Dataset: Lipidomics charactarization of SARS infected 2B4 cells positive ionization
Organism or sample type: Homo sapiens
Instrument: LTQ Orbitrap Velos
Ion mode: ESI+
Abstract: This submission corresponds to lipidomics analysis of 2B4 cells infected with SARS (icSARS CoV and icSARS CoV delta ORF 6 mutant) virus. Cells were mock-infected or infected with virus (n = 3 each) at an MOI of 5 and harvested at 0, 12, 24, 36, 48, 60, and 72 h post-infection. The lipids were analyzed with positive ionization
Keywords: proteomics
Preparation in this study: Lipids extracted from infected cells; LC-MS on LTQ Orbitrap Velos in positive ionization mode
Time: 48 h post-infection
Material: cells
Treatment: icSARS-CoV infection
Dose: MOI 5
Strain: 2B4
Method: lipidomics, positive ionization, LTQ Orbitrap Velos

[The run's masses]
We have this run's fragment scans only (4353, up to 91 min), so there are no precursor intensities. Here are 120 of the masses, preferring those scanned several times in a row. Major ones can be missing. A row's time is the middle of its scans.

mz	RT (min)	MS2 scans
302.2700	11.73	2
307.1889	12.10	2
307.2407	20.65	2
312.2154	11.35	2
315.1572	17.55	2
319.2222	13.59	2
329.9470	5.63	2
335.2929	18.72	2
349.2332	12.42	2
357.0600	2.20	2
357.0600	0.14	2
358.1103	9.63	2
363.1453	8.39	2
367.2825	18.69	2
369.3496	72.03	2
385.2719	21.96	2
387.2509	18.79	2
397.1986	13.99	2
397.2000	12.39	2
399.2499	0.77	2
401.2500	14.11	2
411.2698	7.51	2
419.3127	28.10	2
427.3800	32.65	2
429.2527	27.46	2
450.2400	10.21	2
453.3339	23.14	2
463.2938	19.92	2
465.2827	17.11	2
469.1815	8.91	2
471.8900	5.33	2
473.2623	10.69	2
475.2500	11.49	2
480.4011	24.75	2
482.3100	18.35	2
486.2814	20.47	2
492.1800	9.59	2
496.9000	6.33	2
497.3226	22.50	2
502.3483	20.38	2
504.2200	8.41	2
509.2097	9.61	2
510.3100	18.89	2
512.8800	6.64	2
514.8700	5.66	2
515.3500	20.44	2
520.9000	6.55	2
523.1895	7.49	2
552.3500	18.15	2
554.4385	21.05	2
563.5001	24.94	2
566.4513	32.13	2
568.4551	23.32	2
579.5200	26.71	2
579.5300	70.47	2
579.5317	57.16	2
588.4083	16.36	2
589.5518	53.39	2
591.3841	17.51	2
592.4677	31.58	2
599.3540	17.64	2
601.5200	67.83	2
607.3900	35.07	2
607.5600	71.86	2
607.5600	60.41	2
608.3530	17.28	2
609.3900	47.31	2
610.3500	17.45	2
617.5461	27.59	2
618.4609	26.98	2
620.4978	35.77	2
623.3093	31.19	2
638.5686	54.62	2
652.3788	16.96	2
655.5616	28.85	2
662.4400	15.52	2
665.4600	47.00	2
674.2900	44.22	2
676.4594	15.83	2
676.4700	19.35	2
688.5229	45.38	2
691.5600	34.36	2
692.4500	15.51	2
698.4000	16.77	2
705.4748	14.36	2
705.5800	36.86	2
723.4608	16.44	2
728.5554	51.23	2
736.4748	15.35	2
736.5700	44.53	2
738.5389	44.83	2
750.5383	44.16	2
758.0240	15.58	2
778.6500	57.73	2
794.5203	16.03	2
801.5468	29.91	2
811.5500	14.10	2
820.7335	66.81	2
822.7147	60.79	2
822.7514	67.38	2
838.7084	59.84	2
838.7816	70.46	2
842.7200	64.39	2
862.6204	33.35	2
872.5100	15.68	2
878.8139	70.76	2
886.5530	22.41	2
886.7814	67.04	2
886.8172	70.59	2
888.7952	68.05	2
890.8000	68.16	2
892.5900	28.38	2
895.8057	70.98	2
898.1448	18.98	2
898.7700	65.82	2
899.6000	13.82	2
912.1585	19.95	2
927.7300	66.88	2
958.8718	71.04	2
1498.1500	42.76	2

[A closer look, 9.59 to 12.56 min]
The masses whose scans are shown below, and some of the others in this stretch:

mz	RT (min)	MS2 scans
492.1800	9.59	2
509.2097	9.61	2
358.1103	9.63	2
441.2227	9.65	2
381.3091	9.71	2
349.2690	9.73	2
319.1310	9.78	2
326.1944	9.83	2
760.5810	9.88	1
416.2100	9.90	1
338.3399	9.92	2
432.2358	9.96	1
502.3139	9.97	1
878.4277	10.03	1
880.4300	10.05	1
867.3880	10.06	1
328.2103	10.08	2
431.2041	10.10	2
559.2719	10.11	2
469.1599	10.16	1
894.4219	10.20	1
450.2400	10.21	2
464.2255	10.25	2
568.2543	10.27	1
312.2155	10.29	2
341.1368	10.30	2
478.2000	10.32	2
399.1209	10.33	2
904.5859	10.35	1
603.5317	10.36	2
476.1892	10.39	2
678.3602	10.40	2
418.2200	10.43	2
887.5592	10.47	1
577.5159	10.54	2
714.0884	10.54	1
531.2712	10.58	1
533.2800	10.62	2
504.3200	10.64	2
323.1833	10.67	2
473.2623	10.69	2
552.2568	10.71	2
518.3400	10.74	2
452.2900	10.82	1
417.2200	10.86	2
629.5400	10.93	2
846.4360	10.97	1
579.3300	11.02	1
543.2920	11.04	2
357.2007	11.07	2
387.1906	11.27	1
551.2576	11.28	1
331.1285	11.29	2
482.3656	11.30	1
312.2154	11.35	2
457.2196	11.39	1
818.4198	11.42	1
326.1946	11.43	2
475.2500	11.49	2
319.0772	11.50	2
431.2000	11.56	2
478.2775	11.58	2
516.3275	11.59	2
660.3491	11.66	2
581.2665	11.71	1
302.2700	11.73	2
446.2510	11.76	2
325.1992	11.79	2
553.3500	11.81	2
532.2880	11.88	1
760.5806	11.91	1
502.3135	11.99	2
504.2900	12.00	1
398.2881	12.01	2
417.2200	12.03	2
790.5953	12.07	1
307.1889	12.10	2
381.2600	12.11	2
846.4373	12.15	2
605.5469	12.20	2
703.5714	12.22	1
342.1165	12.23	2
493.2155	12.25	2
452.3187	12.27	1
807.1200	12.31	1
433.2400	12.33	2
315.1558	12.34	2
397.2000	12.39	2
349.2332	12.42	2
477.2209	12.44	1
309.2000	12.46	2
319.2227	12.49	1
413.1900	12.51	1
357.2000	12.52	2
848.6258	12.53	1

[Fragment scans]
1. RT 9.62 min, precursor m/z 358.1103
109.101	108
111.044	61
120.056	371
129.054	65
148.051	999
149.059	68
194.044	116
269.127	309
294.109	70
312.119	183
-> Small ions: 111.044 C6H7O2+, 109.101 C8H13+.

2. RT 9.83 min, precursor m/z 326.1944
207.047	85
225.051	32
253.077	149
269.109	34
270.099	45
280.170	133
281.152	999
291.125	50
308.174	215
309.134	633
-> Ion formula C17H28NO5+; adduct and structure open. A better scan would help confirm this. Much of the strong signal is not assigned to this ion.

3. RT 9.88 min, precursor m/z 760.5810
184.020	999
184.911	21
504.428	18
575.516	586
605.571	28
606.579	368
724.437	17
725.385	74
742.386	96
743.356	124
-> Best ion formula, uncertain: C42H83NO8P+.

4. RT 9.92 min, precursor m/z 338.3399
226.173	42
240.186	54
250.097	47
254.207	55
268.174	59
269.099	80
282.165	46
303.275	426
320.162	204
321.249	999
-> Ion formula C22H44NO+; adduct and structure open. A better scan would help confirm this. Much of the strong signal is not assigned to this ion.

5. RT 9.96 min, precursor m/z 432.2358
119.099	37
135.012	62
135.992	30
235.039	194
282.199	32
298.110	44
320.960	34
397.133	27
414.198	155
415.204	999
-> Best ion formula, uncertain: C24H34NO6+. A better scan would help confirm this.

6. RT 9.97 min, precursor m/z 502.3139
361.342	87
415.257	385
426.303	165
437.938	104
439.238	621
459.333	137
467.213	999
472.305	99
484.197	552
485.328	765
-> Ion formula C29H44NO6+; adduct and structure open. A better scan would help confirm this. Much of the strong signal is not assigned to this ion.

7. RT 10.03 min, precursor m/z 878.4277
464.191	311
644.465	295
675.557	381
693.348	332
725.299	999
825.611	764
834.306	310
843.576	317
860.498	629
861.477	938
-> Best ion formula, uncertain: C48H64NO14+. This ion alone may not settle the call. Much of the strong signal is not assigned to this ion.

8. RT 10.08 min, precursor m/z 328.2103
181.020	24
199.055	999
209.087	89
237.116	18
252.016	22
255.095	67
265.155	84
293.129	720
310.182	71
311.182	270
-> Best ion formula, uncertain: C17H30NO5+. A better scan would help confirm this. Much of the strong signal is not assigned to this ion.

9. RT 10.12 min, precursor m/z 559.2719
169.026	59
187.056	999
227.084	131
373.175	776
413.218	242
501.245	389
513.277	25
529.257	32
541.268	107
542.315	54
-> Best ion formula, uncertain: C27H43O12+. This ion alone may not settle the call. Much of the strong signal is not assigned to this ion.

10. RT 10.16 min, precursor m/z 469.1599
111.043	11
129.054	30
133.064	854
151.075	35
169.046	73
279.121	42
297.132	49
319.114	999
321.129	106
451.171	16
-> Ranked ion formulas (unconfirmed): C27H26NaO6+ 0.31.

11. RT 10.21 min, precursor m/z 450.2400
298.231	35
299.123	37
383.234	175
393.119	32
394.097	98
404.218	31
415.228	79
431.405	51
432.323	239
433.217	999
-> Ranked ion formulas (unconfirmed): C28H33FNO3+ 0.21.

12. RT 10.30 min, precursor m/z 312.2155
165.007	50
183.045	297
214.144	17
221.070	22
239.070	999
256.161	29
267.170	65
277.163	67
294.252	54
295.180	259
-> Ion formula C17H30NO4+; adduct and structure open. A better scan would help confirm this. Much of the strong signal is not assigned to this ion.

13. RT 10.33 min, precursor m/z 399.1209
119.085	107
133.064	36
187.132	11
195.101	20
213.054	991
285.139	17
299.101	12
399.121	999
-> Best ion formula, uncertain: C25H19O5+. (p = 0.66). Likely class: Benzene and substituted derivatives.
Peaks: 119.085 C9H11+; 213.054 C13H9O3+; 399.121 C25H19O5+ (precursor)
Chance of each structure for C25H18O5 [M+H]+: bis[4-(4-hydroxyphenoxy)phenyl]methanone, O=C(c1ccc(Oc2ccc(O)cc2)cc1)c1ccc(Oc2ccc(O)cc2)cc1 0.24; bis[4-hydroxy-2-(4-hydroxyphenyl)phenyl]methanone, O=C(c1ccc(O)cc1-c1ccc(O)cc1)c1ccc(O)cc1-c1ccc(O)cc1 0.09; bis[4-(3-hydroxyphenoxy)phenyl]methanone, O=C(c1ccc(Oc2cccc(O)c2)cc1)c1ccc(Oc2cccc(O)c2)cc1 0.07; bis[4-(2-hydroxyphenoxy)phenyl]methanone, O=C(c1ccc(Oc2ccccc2O)cc1)c1ccc(Oc2ccccc2O)cc1 0.05; bis[3-hydroxy-2-(4-hydroxyphenyl)phenyl]methanone, O=C(c1cccc(O)c1-c1ccc(O)cc1)c1cccc(O)c1-c1ccc(O)cc1 0.04; not listed 0.51

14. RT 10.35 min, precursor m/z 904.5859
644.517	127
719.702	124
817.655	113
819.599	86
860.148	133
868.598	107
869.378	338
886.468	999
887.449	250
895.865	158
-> Best ion formula, uncertain: C47H87NO13P+. Much of the strong signal is not assigned to this ion.

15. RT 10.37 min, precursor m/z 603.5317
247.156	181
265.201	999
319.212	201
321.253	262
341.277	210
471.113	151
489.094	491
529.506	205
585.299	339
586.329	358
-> Best ion formula, uncertain: C39H71O4+. Much of the strong signal is not assigned to this ion.

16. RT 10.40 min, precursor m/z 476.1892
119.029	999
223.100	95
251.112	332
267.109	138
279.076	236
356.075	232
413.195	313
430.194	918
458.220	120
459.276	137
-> Best ion formula, uncertain: C24H30NO9+. A better scan would help confirm this.

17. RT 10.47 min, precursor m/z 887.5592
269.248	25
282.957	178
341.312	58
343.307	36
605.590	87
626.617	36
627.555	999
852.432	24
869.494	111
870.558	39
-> Likely the lipid PI 38:4 (C47H83O13P, [M+H]+). A better scan would help confirm this. (p = 0.70).
Peaks: 627.555 C38H75O6+

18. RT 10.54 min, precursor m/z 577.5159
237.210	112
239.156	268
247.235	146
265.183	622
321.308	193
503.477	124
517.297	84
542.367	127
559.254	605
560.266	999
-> Ion formula C37H69O4+; adduct and structure open. A better scan would help confirm this. Much of the strong signal is not assigned to this ion.

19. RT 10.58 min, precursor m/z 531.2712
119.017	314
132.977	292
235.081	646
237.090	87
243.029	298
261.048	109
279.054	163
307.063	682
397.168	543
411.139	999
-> Best ion formula, uncertain: C33H39O6+. This ion alone may not settle the call. Much of the strong signal is not assigned to this ion.

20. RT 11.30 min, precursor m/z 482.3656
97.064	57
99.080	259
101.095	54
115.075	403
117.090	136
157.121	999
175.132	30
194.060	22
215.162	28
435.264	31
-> Likely formula C24H48O8 ([M+NH4]+, ion C24H52NO8+). (p = 0.85). Likely class: Organooxygen compounds.
Peaks: 97.064 C6H9O+; 99.080 C6H11O+; 101.095 C6H13O+; 115.075 C6H11O2+; 117.090 C6H13O2+; 157.121 C9H17O2+
Chance of each structure for C24H48O8 [M+NH4]+: C=CCOCC(C)OCC(C)OCC(C)OCC(C)OCC(C)OCC(C)OCC(C)O (in silico) 0.18; C=CCOC(C)COC(C)COC(C)COC(C)COC(C)COC(C)COC(C)CO (in silico) 0.03; not listed 0.79

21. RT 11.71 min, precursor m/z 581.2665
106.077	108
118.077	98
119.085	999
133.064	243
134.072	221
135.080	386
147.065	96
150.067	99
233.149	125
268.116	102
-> Ranked ion formulas (unconfirmed): C28H41N2O11+ 0.23. Small ions: 135.080 C9H11O+, 119.085 C9H11+.

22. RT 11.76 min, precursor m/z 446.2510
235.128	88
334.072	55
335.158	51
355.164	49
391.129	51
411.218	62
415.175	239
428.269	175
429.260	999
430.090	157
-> Best ion formula, uncertain: C25H36NO6+. A better scan would help confirm this. Much of the strong signal is not assigned to this ion.

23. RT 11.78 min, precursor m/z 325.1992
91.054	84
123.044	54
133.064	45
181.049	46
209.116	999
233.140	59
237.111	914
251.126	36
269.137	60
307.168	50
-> Likely formula C18H28O5 ([M+H]+, ion C18H29O5+). A better scan would help confirm this. (p = 0.76).
Peaks: 91.054 C7H7+; 123.044 C7H7O2+; 133.064 C9H9O+; 181.049 C9H9O4+; 209.116 C12H17O3+; 237.111 C13H17O4+ (loss of C5H12O); 269.137 C14H21O5+ (loss of C4H8)

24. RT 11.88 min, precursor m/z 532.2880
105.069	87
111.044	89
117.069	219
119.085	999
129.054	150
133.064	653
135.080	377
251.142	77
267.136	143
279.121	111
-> Ranked ion formulas (unconfirmed): C29H42NO8+ 0.83. Under C29H42NO8+: assigned ions: 279.121 C15H19O5+, 267.136 C18H19O2+, 251.142 C18H19O+, 135.080 C9H11O+, 133.064 C9H9O+, 129.054 C6H9O3+, 119.085 C9H11+, 117.069 C9H9+, 111.044 C6H7O2+, 105.069 C8H9+.

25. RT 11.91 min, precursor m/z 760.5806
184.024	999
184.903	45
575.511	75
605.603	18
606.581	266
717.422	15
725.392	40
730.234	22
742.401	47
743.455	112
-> Ion formula C42H83NO8P+; adduct and structure open. A better scan would help confirm this.

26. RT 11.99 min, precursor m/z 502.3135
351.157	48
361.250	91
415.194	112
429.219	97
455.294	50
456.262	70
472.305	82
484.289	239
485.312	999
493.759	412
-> Best ion formula, uncertain: C29H44NO6+. A better scan would help confirm this. (p = 0.69).
Peaks: 361.250 C26H33O+; 472.305 C28H42NO5+ (loss of CH2O); 485.312 C29H43NO5+•

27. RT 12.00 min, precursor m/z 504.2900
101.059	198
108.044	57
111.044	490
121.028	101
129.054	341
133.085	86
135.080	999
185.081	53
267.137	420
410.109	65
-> Ranked ion formulas (unconfirmed): C26H43NNaO7+ 0.19. Small ions: 135.080 C9H11O+, 133.085 C6H13O3+, 129.054 C6H9O3+, 111.044 C6H7O2+, 108.044 C6H6NO+, 101.059 C5H9O2+.

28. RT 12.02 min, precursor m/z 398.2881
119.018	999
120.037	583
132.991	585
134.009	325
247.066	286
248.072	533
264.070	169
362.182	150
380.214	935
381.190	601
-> Best ion formula, uncertain: C22H40NO5+. A better scan would help confirm this. Much of the strong signal is not assigned to this ion.

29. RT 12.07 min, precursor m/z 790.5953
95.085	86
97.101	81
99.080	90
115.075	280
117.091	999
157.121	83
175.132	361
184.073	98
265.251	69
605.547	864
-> Small ions: 157.121 C9H17O2+, 117.091 C6H13O2+, 115.075 C6H11O2+, 99.080 C6H11O+, 97.101 C7H13+, 95.085 C7H11+.

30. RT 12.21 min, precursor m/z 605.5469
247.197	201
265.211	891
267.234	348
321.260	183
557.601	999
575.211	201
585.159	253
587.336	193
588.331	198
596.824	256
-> Ion formula C39H73O4+; adduct and structure open. A better scan would help confirm this. Much of the strong signal is not assigned to this ion.

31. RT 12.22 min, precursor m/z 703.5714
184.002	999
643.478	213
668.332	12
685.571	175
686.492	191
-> Best ion formula, uncertain: C39H80N2O6P+.

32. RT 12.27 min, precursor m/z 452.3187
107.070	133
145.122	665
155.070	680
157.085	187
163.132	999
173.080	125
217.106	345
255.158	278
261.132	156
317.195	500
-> Likely Bis[2-(2-butoxyethoxy)ethyl] hexandioate, CCCCOCCOCCOC(=O)CCCCC(=O)OCCOCCOCCCC (C22H42O8, [M+NH4]+). (p = 0.72).
Peaks: 107.070 C4H11O3+; 145.122 C8H17O2+ (piece *CCOCCOCCCC); 155.070 C8H11O3+; 157.085 C8H13O3+; 163.132 C8H19O3+ (piece *OCCOCCOCCCC); 173.080 C8H13O4+; 217.106 C10H17O5+
Chance of each structure for C22H42O8 [M+NH4]+: Bis[2-(2-butoxyethoxy)ethyl] hexandioate, CCCCOCCOCCOC(=O)CCCCC(=O)OCCOCCOCCCC 0.72; bis[2-[2-(2-methylpropoxy)ethoxy]ethyl] hexanedioate, CC(C)COCCOCCOC(=O)CCCCC(=O)OCCOCCOCC(C)C 0.07; bis[2-(2-butoxyethoxy)ethyl] 3-methylpentanedioate, CCCCOCCOCCOC(=O)CC(C)CC(=O)OCCOCCOCCCC 0.03; not listed 0.18

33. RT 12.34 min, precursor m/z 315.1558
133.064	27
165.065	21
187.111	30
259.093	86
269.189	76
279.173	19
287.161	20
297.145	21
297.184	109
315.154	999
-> Best ion formula, uncertain: C17H24NaO4+. This ion alone may not settle the call.

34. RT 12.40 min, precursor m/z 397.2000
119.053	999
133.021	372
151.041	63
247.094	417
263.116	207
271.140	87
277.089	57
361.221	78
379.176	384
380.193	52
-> Best ion formula, uncertain: C24H29O5+. A better scan would help confirm this. Much of the strong signal is not assigned to this ion.

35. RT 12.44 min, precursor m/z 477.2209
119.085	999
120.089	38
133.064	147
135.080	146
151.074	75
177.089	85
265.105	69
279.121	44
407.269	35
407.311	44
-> Small ions: 135.080 C9H11O+, 119.085 C9H11+.

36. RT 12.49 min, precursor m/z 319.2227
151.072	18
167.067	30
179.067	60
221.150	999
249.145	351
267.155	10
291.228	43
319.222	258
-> Likely formula C18H32O3 ([M+Na]+, ion C18H32NaO3+). A better scan would help confirm this. (p = 0.76).
Peaks: 179.067 C8H12NaO3+; 221.150 C12H22NaO2+ (loss of C6H10O); 249.145 C13H22NaO3+ (loss of C5H10); 291.228 C17H32NaO2+ (loss of CO); 319.222 C18H32NaO3+ (precursor)

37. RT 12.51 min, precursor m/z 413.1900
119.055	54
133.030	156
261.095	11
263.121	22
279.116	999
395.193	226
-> Best ion formula, uncertain: C22H30NaO6+. A better scan would help confirm this.

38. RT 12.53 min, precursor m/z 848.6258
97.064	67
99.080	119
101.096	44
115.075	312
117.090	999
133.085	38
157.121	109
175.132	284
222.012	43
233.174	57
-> Likely CC(O)COC(C)COC(C)COC(C)COC(C)COC(C)COC(C)COC(C)COC(C)COC(C)COC(C)COC(C)COC(C)COC(C)CO (C42H86O15, [M+NH4]+). (p = 0.77). Likely class: Organooxygen compounds.
Peaks: 97.064 C6H9O+; 99.080 C6H11O+; 101.096 C6H13O+; 115.075 C6H11O2+; 117.090 C6H13O2+; 157.121 C9H17O2+; 175.132 C9H19O3+; 233.174 C12H25O4+
Chance of each structure for C42H86O15 [M+NH4]+: CC(O)COC(C)COC(C)COC(C)COC(C)COC(C)COC(C)COC(C)COC(C)COC(C)COC(C)COC(C)COC(C)COC(C)CO 0.77; not listed 0.23

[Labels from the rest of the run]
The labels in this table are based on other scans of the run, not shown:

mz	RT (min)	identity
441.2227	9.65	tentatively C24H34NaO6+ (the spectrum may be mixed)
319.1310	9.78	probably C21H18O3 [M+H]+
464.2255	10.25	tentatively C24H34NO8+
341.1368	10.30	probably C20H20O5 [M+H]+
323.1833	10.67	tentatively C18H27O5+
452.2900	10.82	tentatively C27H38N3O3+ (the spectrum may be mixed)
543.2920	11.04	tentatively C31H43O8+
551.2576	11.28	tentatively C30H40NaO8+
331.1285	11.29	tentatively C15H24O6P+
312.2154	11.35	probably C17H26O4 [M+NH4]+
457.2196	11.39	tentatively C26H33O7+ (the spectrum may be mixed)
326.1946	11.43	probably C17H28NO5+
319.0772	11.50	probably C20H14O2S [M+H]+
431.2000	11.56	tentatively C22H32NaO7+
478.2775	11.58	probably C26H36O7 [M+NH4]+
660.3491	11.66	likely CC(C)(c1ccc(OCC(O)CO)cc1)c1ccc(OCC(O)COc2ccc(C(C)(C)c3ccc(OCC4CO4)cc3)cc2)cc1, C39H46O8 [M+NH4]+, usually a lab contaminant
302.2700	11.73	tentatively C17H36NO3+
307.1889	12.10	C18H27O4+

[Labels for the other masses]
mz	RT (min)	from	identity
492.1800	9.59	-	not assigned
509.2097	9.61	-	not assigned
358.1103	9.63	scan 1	not assigned
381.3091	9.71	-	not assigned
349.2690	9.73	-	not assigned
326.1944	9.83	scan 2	probably C17H28NO5+ (the spectrum may be mixed)
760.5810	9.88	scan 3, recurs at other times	tentatively C42H83NO8P+ (perhaps background, or a peak's tail)
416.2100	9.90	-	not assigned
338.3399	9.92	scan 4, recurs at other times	probably C22H44NO+ (the spectrum may be mixed) (perhaps background, or a peak's tail)
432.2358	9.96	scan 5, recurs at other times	tentatively C24H34NO6+ (perhaps background, or a peak's tail)
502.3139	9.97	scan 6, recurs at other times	probably C29H44NO6+ (the spectrum may be mixed) (perhaps background, or a peak's tail)
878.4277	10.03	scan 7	tentatively C48H64NO14+ (the spectrum may be mixed)
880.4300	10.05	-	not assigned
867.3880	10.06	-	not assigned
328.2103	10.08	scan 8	tentatively C17H30NO5+ (the spectrum may be mixed)
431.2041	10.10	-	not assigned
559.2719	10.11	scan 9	tentatively C27H43O12+ (the spectrum may be mixed)
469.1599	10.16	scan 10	not assigned
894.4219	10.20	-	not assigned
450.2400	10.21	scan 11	not assigned
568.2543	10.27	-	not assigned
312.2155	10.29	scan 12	probably C17H30NO4+ (the spectrum may be mixed)
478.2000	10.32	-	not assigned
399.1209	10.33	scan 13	tentatively C25H19O5+
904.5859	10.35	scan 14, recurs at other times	tentatively C47H87NO13P+ (the spectrum may be mixed) (perhaps background, or a peak's tail)
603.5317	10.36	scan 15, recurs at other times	tentatively C39H71O4+ (the spectrum may be mixed) (perhaps background, or a peak's tail)
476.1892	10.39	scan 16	tentatively C24H30NO9+
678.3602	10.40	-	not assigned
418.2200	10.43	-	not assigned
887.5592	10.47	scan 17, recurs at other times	likely PI 38:4, C47H83O13P [M+H]+ (perhaps background, or a peak's tail)
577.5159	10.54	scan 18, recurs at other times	probably C37H69O4+ (the spectrum may be mixed) (perhaps background, or a peak's tail)
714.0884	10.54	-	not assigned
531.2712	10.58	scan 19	tentatively C33H39O6+ (the spectrum may be mixed)
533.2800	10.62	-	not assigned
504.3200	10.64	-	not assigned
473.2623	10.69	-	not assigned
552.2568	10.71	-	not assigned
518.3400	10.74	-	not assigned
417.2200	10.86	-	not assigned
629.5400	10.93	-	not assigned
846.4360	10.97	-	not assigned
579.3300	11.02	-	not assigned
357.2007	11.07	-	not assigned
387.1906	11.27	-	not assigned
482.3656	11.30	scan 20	probably C24H48O8 [M+NH4]+
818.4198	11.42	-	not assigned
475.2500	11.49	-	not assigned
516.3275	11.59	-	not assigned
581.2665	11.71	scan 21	not assigned
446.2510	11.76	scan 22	tentatively C25H36NO6+ (the spectrum may be mixed)
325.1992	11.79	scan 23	probably C18H28O5 [M+H]+
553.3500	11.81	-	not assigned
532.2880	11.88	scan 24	not assigned
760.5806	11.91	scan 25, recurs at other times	probably C42H83NO8P+ (perhaps background, or a peak's tail)
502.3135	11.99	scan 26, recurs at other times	tentatively C29H44NO6+ (perhaps background, or a peak's tail)
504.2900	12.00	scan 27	not assigned
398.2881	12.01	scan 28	tentatively C22H40NO5+ (the spectrum may be mixed)
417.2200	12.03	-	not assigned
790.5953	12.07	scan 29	not assigned
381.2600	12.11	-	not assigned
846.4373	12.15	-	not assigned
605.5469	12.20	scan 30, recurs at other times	probably C39H73O4+ (the spectrum may be mixed) (perhaps background, or a peak's tail)
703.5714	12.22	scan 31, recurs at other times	tentatively C39H80N2O6P+ (perhaps background, or a peak's tail)
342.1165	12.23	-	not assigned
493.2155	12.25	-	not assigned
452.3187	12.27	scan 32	likely Bis[2-(2-butoxyethoxy)ethyl] hexandioate, C22H42O8 [M+NH4]+, usually a lab contaminant
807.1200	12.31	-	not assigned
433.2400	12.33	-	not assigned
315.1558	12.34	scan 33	tentatively C17H24NaO4+
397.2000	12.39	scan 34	tentatively C24H29O5+ (the spectrum may be mixed)
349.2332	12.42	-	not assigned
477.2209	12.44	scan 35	not assigned
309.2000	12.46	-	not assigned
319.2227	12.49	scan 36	probably C18H32O3 [M+Na]+
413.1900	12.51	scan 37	tentatively C22H30NaO6+
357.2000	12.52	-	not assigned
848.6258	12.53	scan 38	likely CC(O)COC(C)COC(C)COC(C)COC(C)COC(C)COC(C)COC(C)COC(C)COC(C)COC(C)COC(C)COC(C)COC(C)CO, C42H86O15 [M+NH4]+, usually a lab contaminant